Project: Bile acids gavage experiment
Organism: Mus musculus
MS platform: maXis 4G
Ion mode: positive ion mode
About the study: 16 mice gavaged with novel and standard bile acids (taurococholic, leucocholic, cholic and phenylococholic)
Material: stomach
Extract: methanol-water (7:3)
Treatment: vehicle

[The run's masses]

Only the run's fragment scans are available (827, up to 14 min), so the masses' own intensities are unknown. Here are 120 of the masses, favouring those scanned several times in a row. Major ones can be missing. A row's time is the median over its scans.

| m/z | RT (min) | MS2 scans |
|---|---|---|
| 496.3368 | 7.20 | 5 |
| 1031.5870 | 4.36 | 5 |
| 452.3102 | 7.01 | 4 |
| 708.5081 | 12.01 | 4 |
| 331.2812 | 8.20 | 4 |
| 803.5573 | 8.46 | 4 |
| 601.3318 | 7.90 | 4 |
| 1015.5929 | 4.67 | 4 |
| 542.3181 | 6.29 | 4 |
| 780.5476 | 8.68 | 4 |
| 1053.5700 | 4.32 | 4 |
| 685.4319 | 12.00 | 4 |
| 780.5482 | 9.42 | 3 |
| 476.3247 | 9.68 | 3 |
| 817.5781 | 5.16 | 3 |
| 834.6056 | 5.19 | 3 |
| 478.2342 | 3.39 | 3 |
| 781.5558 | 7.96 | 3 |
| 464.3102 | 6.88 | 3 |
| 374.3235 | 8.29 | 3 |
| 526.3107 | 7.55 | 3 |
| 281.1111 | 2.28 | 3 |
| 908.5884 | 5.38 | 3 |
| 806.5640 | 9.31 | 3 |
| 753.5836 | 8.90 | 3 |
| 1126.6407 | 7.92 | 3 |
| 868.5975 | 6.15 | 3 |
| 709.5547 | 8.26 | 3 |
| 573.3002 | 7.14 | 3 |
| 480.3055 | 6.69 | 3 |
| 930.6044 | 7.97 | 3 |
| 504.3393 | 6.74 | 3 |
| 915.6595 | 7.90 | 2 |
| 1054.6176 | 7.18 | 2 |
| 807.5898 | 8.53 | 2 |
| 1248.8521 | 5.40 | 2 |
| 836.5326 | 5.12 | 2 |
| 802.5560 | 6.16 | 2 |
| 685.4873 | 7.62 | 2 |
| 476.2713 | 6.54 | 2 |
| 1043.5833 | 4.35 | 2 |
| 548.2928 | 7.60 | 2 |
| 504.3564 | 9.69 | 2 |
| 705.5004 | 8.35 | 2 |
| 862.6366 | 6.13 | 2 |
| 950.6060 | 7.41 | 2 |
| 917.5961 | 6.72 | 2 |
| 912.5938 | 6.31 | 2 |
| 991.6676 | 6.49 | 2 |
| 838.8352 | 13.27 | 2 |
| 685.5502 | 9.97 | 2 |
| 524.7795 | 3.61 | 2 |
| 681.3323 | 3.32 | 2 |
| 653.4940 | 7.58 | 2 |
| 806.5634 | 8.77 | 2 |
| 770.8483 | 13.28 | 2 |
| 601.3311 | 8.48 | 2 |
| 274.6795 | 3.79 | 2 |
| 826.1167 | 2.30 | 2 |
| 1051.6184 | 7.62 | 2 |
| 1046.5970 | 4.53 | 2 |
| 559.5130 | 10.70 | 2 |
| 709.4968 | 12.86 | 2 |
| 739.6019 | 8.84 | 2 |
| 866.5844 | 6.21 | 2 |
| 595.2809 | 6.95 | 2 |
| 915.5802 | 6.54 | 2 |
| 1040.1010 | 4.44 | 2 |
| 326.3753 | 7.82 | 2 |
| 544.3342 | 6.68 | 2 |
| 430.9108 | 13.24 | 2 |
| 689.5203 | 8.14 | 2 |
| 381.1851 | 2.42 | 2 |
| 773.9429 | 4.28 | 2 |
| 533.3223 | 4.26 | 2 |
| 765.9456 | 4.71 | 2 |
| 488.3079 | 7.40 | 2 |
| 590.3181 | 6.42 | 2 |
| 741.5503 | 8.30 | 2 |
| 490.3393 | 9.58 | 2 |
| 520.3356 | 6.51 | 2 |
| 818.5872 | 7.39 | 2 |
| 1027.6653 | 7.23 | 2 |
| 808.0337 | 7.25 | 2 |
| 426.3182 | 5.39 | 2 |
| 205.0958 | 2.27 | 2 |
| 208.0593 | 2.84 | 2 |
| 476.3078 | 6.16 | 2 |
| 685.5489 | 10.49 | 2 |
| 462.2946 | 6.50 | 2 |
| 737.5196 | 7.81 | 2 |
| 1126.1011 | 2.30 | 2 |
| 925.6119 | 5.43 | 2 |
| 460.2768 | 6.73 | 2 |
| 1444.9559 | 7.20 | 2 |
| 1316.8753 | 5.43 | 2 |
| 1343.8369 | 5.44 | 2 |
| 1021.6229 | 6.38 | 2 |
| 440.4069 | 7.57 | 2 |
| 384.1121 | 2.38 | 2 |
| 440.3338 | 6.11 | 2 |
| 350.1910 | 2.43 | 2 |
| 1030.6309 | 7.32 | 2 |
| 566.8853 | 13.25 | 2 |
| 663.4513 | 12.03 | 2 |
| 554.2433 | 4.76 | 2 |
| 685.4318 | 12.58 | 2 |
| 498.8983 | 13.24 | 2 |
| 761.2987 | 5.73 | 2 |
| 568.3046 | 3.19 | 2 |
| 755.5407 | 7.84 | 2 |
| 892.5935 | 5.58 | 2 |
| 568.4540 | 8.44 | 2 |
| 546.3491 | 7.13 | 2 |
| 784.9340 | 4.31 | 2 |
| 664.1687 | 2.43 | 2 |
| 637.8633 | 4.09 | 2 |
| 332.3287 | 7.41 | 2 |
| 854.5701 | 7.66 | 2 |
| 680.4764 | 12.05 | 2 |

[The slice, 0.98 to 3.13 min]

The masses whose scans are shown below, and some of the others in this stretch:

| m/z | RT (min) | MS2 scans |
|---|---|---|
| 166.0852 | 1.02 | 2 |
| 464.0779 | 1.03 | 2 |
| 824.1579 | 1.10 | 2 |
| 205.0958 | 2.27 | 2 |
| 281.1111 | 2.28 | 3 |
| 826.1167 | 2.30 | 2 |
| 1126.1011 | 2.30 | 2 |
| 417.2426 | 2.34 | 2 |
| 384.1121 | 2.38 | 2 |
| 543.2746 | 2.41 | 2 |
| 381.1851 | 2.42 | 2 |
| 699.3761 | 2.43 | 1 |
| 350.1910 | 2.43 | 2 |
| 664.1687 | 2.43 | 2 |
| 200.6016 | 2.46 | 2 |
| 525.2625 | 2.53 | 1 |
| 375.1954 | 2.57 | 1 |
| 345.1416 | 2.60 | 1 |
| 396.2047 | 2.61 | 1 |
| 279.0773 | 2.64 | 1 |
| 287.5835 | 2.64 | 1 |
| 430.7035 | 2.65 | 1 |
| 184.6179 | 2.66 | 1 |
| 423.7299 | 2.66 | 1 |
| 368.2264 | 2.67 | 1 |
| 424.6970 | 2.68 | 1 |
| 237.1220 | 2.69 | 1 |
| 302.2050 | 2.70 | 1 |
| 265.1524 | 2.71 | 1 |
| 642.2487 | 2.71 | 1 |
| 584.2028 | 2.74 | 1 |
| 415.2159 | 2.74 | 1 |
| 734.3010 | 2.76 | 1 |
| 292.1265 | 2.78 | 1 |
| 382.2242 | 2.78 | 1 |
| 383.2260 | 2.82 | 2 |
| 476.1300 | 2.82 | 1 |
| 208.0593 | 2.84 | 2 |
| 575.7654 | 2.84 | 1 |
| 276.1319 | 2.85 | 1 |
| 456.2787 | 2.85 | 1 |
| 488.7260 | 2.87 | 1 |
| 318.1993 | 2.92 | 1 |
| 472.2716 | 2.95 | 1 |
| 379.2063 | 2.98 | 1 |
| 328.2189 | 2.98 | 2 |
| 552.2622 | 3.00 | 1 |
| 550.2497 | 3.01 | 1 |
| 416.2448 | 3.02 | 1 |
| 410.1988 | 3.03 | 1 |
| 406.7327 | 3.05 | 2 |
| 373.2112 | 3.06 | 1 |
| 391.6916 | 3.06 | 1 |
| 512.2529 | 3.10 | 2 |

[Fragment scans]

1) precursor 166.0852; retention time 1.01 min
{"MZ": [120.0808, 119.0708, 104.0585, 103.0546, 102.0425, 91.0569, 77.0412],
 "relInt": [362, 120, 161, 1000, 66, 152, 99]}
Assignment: [M+H]+ of C9H11NO2; a weak lead is Phenylalanine, NC(Cc1ccccc1)C(=O)O or something close to it. This scan alone may not settle the call.
Structure candidates for C9H11NO2 [M+H]+, most likely first: Phenylalanine, NC(Cc1ccccc1)C(=O)O (29%); other (71%)
Peaks: 120.0808 = C8H10N+ loss of CH2O2; 103.0546 = C8H7+ loss of CH5NO2

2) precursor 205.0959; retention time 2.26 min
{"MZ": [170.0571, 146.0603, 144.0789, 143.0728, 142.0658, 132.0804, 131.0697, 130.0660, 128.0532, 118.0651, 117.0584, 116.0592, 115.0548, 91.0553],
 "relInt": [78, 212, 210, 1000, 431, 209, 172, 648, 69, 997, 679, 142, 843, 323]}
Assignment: Ion formula C11H13N2O2+; adduct and structure open. This scan alone may not settle the call.
Peaks: 146.0603 = C9H8NO+ loss of C2H5NO; 143.0728 = C10H9N+•; 142.0658 = C10H8N+ loss of CH5NO2; 132.0804 = C9H10N+ loss of C2H3NO2; 118.0651 = C8H8N+ loss of C3H5NO2; 115.0548 = C9H7+ loss of C2H6N2O2

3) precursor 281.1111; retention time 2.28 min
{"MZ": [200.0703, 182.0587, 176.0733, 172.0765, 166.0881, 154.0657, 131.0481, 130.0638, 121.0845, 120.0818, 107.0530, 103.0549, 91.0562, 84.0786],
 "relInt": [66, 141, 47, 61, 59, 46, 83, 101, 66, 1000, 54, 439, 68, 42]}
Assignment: Ion formula C13H17N2O5+; adduct and structure open. This scan alone may not settle the call.

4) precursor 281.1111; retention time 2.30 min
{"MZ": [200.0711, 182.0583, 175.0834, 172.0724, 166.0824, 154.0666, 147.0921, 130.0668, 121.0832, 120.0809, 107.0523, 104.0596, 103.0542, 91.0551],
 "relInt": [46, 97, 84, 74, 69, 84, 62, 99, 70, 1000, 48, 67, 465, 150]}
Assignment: Asp-Phe, NC(CC(=O)O)C(=O)NC(Cc1ccccc1)C(=O)O or a close isomer (C13H16N2O5, [M+H]+).
Peaks: 200.0711 = C12H10NO2+; 147.0921 = C9H11N2+; 120.0809 = C8H10N+; 103.0542 = C8H7+; 91.0551 = C7H7+

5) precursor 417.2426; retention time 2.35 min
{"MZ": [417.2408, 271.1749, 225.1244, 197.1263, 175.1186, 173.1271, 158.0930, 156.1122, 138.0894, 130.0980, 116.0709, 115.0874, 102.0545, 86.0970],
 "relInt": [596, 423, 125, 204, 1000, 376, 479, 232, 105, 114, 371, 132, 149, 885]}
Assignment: Small ions: 156.1122 C7H14N3O+, 116.0709 C5H10NO2+, 102.0545 C4H8NO2+, 86.0970 C5H12N+. Formula candidates: C17H33N6O6+ 0.25. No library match. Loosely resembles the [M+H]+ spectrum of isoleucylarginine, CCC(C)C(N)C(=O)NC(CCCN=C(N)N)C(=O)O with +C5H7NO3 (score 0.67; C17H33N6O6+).

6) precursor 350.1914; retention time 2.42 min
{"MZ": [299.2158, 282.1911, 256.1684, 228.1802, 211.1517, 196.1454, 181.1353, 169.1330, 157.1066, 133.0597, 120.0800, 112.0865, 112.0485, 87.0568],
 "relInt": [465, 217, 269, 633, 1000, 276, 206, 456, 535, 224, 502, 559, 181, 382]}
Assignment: Small ions: 120.0800 C8H10N+, 112.0865 C5H10N3+. Formula: undetermined. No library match.

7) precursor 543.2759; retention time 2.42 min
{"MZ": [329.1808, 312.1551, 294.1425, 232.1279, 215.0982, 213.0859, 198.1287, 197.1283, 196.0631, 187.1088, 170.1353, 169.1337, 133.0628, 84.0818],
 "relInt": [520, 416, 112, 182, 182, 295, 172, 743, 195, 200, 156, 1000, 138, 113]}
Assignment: Ion C23H39N6O9+, likely [M+H]+ of C23H38N6O9; structure open.
Structure candidates for C23H38N6O9 [M+H]+, most likely first: CC(C)C(N)C(=O)NC(CC(=O)O)C(=O)N1CCCC1C(=O)NC(C(=O)NC(CC(N)=O)C(=O)O)C(C)C (in silico) (10%); other (90%)
Peaks: 312.1551 = C14H22N3O5+; 232.1279 = C9H18N3O4+; 215.0982 = C4H15N4O6+; 213.0859 = C9H13N2O4+; 197.1283 = C10H17N2O2+; 196.0631 = C12H8N2O+•; 169.1337 = C9H17N2O+; 133.0628 = C7H7N3+•

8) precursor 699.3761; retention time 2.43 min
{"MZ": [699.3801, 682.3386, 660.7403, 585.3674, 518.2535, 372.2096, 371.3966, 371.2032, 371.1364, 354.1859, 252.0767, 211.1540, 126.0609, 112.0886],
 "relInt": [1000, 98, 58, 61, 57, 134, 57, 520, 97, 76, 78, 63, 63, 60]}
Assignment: Formula: undetermined. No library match.

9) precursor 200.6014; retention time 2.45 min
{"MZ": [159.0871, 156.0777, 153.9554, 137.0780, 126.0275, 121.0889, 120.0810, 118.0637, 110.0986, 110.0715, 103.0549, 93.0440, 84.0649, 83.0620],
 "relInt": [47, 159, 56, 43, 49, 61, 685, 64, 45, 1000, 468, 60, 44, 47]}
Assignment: Formula: undetermined. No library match.

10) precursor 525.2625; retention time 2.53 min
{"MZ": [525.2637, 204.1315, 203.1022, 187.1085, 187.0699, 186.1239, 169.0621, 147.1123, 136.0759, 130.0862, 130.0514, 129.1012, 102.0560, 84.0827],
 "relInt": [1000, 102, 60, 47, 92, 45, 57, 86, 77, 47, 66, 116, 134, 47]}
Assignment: Small ions: 147.1123 C6H15N2O2+, 136.0759 C8H10NO+. Formula: undetermined. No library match.

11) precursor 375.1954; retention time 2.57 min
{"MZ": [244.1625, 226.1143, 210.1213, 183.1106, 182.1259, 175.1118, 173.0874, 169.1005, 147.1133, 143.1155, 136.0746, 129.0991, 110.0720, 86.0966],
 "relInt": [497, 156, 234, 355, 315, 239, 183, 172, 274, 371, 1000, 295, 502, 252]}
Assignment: Small ions: 169.1005 C13H13+, 86.0966 C5H12N+. Formula: undetermined. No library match.

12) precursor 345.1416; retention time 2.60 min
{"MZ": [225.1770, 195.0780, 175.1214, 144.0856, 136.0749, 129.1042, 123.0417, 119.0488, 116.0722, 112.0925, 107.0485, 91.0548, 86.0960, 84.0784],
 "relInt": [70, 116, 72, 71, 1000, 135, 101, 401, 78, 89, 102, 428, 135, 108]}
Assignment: Ion C18H21N2O5+, likely [M+H]+ of C18H20N2O5; structure open. Class: Carboxylic acids and derivatives.
Structure candidates for C18H20N2O5 [M+H]+, most likely first: Tyr-Tyr, NC(Cc1ccc(O)cc1)C(=O)NC(Cc1ccc(O)cc1)C(=O)O (24%); other (76%)
Peaks: 136.0749 = C8H10NO+; 119.0488 = C8H7O+; 107.0485 = C7H7O+; 91.0548 = C7H7+; 86.0960 = C5H12N+

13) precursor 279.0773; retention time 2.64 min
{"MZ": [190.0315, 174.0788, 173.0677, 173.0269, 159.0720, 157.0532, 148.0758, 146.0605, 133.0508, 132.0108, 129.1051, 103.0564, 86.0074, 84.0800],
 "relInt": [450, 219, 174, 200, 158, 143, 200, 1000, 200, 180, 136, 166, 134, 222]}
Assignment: [M+H]+ of C13H14N2O3S, probably O=C(O)C1CSC(Cc2c[nH]c3ccc(O)cc23)N1. Class: Carboxylic acids and derivatives.
Structure candidates for C13H14N2O3S [M+H]+, most likely first: O=C(O)C1CSC(Cc2c[nH]c3ccc(O)cc23)N1 (71%); other (29%)
Peaks: 190.0315 = C10H8NOS+ loss of C3H7NO2; 174.0788 = C10H10N2O+•; 173.0269 = C7H9O3S+; 148.0758 = C9H10NO+; 146.0605 = C9H8NO+; 132.0108 = C4H6NO2S+; 84.0800 = C5H10N+

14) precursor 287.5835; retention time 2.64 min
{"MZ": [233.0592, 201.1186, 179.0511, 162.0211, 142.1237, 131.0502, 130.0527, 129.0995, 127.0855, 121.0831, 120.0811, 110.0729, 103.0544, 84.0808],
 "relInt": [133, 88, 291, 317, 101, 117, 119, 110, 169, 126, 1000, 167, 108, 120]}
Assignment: Small ions: 84.0808 C5H10N+. Formula: undetermined. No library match.

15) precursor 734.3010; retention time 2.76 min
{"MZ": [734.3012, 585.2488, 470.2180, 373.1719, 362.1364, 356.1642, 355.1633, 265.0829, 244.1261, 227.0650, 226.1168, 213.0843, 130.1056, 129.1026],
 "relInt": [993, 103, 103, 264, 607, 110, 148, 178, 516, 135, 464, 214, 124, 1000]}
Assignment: Ion C29H48N7O13S+, likely [M+H]+ of C29H47N7O13S; structure open.
Peaks: 734.3012 = C29H48N7O13S+ precursor; 244.1261 = C5H18N5O6+; 227.0650 = C9H11N2O5+; 129.1026 = C6H13N2O+

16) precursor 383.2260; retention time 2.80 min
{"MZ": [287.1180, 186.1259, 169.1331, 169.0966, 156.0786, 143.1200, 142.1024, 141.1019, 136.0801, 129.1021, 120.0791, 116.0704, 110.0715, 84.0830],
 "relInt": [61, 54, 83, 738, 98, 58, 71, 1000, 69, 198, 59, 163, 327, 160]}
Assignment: Ion C18H31N4O5+, likely [M+H]+ of C18H30N4O5; structure open.
Structure candidates for C18H30N4O5 [M+H]+, most likely first: CC(N)C(=O)N1CCCC1C(=O)NC(C(=O)N1CCCC1C(=O)O)C(C)C (in silico) (11%); CC(NC(=O)C1CCCN1)C(=O)NC(C(=O)N1CCCC1C(=O)O)C(C)C (in silico) (3%); other (86%)
Peaks: 169.1331 = C9H17N2O+; 169.0966 = C8H13N2O2+; 141.1019 = C7H13N2O+; 129.1021 = C6H13N2O+; 116.0704 = C5H10NO2+; 110.0715 = C5H8N3+

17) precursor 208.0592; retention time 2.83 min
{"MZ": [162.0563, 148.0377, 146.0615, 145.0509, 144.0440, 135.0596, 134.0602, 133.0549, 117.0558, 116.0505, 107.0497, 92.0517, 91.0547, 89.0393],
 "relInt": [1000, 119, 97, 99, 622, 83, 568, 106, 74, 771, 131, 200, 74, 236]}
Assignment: Ion formula C10H10NO4+; adduct and structure open. Another ion of the same compound would help confirm this.

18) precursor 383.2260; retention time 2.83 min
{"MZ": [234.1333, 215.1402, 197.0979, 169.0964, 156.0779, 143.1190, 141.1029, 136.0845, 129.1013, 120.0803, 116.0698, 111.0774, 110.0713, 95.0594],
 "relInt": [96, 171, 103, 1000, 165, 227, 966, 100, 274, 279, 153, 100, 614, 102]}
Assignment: Ion C18H31N4O5+, likely [M+H]+ of C18H30N4O5; structure open. This scan alone may not settle the call.
Peaks: 234.1333 = C10H20NO5+; 215.1402 = C13H17N3+•; 169.0964 = C8H13N2O2+; 141.1029 = C7H13N2O+; 129.1013 = C6H13N2O+; 120.0803 = C8H10N+; 116.0698 = C5H10NO2+; 110.0713 = C5H8N3+; 95.0594 = C5H7N2+

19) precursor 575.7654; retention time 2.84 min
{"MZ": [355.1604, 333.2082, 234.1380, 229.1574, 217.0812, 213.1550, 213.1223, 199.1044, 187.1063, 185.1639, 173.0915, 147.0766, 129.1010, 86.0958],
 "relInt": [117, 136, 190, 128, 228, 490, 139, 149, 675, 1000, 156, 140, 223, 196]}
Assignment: Small ions: 173.0915 C7H13N2O3+, 86.0958 C5H12N+. Formula: undetermined. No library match.

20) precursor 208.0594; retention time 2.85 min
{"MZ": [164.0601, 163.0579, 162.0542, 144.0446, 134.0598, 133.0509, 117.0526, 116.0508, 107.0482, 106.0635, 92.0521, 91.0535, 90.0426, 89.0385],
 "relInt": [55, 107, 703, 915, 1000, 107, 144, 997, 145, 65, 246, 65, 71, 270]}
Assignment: Ion formula C10H10NO4+; adduct and structure open. Another ion of the same compound would help confirm this.
Peaks: 162.0542 = C9H8NO2+ loss of CH2O2; 144.0446 = C9H6NO+ loss of CH2O2 + H2O; 134.0598 = C8H8NO+ loss of C2H2O3; 107.0482 = C7H7O+; 91.0535 = C7H7+; 89.0385 = C7H5+

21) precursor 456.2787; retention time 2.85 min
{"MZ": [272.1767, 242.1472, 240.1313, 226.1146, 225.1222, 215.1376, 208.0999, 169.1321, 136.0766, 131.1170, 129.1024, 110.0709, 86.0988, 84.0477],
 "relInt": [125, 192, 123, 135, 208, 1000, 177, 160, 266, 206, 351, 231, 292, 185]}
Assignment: Ion formula probably C21H38N5O6+. This spectrum alone may not be enough to confirm it.
Peaks: 272.1767 = C18H24O2+•; 226.1146 = C5H16N5O5+; 225.1222 = C11H17N2O3+; 208.0999 = C14H12N2+•; 131.1170 = C6H15N2O+; 129.1024 = C6H13N2O+; 110.0709 = C5H8N3+

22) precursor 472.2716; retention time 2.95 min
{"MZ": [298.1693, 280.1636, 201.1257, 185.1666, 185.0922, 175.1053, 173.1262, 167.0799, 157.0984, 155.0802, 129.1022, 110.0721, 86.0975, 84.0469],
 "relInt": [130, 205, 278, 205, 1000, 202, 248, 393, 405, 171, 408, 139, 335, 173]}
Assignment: Small ions: 129.1022 C6H13N2O+. Formula: undetermined. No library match.

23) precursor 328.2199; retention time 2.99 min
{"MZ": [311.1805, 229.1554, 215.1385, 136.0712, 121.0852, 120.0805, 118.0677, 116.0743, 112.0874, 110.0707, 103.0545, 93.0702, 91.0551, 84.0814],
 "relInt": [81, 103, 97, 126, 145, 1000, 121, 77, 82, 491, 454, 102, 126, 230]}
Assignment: Ion C16H30N3O4+, likely [M+H]+ of C16H29N3O4; structure open. This scan alone may not settle the call.
Peaks: 229.1554 = C11H21N2O3+ loss of C5H9NO; 215.1385 = C10H19N2O3+; 136.0712 = C3H10N3O3+; 120.0805 = C8H10N+; 112.0874 = C5H10N3+; 110.0707 = C5H8N3+; 103.0545 = C8H7+; 93.0702 = C7H9+; 91.0551 = C7H7+; 84.0814 = C5H10N+

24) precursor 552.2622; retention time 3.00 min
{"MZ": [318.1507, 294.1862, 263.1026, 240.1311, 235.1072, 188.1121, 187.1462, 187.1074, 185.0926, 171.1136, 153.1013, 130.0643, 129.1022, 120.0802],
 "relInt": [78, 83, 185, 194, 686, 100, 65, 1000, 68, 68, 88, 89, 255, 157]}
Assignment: Small ions: 130.0643 C9H8N+, 129.1022 C6H13N2O+, 120.0802 C8H10N+. Formula: undetermined. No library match.

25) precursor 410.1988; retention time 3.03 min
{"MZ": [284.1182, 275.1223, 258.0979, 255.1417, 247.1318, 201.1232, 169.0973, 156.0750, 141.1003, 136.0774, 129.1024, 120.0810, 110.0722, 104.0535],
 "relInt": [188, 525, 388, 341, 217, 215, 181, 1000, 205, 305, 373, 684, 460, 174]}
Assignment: Small ions: 129.1024 C6H13N2O+, 120.0810 C8H10N+. Formula: undetermined. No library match.

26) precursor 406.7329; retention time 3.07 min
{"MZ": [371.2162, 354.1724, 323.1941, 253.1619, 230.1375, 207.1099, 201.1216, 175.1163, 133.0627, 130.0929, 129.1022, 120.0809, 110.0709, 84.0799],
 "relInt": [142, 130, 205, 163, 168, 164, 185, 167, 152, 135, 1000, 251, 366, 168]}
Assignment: Small ions: 129.1022 C6H13N2O+, 120.0809 C8H10N+, 110.0709 C5H8N3+, 84.0799 C5H10N+. Formula: undetermined. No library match.

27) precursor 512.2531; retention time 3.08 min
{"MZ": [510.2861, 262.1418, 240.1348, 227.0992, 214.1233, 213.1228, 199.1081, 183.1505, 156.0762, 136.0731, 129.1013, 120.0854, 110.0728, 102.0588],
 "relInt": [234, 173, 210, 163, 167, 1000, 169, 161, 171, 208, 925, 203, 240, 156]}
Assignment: Small ions: 156.0762 C6H10N3O2+. Formula: undetermined. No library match.

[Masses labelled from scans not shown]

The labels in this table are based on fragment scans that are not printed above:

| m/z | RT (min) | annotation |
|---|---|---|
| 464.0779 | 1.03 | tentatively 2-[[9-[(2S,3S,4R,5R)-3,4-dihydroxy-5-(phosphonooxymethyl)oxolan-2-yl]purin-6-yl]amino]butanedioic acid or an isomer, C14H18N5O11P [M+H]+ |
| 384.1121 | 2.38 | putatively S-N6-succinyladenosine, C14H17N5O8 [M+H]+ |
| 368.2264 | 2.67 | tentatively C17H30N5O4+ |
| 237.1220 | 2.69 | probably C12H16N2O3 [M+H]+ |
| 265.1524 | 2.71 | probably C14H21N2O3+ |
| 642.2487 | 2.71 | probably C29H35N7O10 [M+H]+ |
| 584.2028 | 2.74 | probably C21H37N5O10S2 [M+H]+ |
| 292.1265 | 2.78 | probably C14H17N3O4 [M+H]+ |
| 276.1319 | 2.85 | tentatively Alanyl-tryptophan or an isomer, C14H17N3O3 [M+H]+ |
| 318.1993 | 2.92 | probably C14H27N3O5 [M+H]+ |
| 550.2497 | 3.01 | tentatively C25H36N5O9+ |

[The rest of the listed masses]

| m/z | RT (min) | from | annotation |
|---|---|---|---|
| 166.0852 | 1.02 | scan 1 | tentatively Phenylalanine or an isomer, C9H11NO2 [M+H]+ |
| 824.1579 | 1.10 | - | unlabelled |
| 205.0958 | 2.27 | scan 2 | probably C11H13N2O2+ |
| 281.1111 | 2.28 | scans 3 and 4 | Asp-Phe or an isomer, C13H16N2O5 [M+H]+ |
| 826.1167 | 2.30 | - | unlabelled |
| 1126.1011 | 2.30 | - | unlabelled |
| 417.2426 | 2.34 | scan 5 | unlabelled |
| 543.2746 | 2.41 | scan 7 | probably C23H38N6O9 [M+H]+ |
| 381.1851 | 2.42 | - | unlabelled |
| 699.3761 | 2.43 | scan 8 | unlabelled |
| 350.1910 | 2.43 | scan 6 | unlabelled |
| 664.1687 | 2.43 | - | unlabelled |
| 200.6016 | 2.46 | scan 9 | unlabelled |
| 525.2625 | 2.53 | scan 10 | unlabelled |
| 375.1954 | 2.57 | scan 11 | unlabelled |
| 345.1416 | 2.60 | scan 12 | probably C18H20N2O5 [M+H]+ |
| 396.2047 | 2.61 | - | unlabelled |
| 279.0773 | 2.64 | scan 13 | likely O=C(O)C1CSC(Cc2c[nH]c3ccc(O)cc23)N1, C13H14N2O3S [M+H]+ |
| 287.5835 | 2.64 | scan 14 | unlabelled |
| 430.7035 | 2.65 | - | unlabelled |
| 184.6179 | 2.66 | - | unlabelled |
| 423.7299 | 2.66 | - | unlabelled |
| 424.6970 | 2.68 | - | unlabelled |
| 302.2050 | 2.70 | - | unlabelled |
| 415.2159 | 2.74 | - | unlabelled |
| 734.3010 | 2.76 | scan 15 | probably C29H47N7O13S [M+H]+ |
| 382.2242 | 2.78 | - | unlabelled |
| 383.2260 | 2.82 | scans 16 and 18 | probably C18H30N4O5 [M+H]+ |
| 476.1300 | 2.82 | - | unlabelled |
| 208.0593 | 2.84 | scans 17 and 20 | probably C10H10NO4+ |
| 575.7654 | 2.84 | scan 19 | unlabelled |
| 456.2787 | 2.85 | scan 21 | tentatively C21H38N5O6+ |
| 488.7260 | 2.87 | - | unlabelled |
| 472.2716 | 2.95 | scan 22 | unlabelled |
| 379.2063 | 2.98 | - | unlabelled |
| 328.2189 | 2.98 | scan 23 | probably C16H29N3O4 [M+H]+ |
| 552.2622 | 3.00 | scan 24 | unlabelled |
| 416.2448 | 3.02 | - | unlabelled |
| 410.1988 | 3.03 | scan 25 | unlabelled |
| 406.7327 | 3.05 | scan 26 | unlabelled |
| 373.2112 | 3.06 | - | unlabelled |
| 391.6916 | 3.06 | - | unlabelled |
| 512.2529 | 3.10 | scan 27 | unlabelled |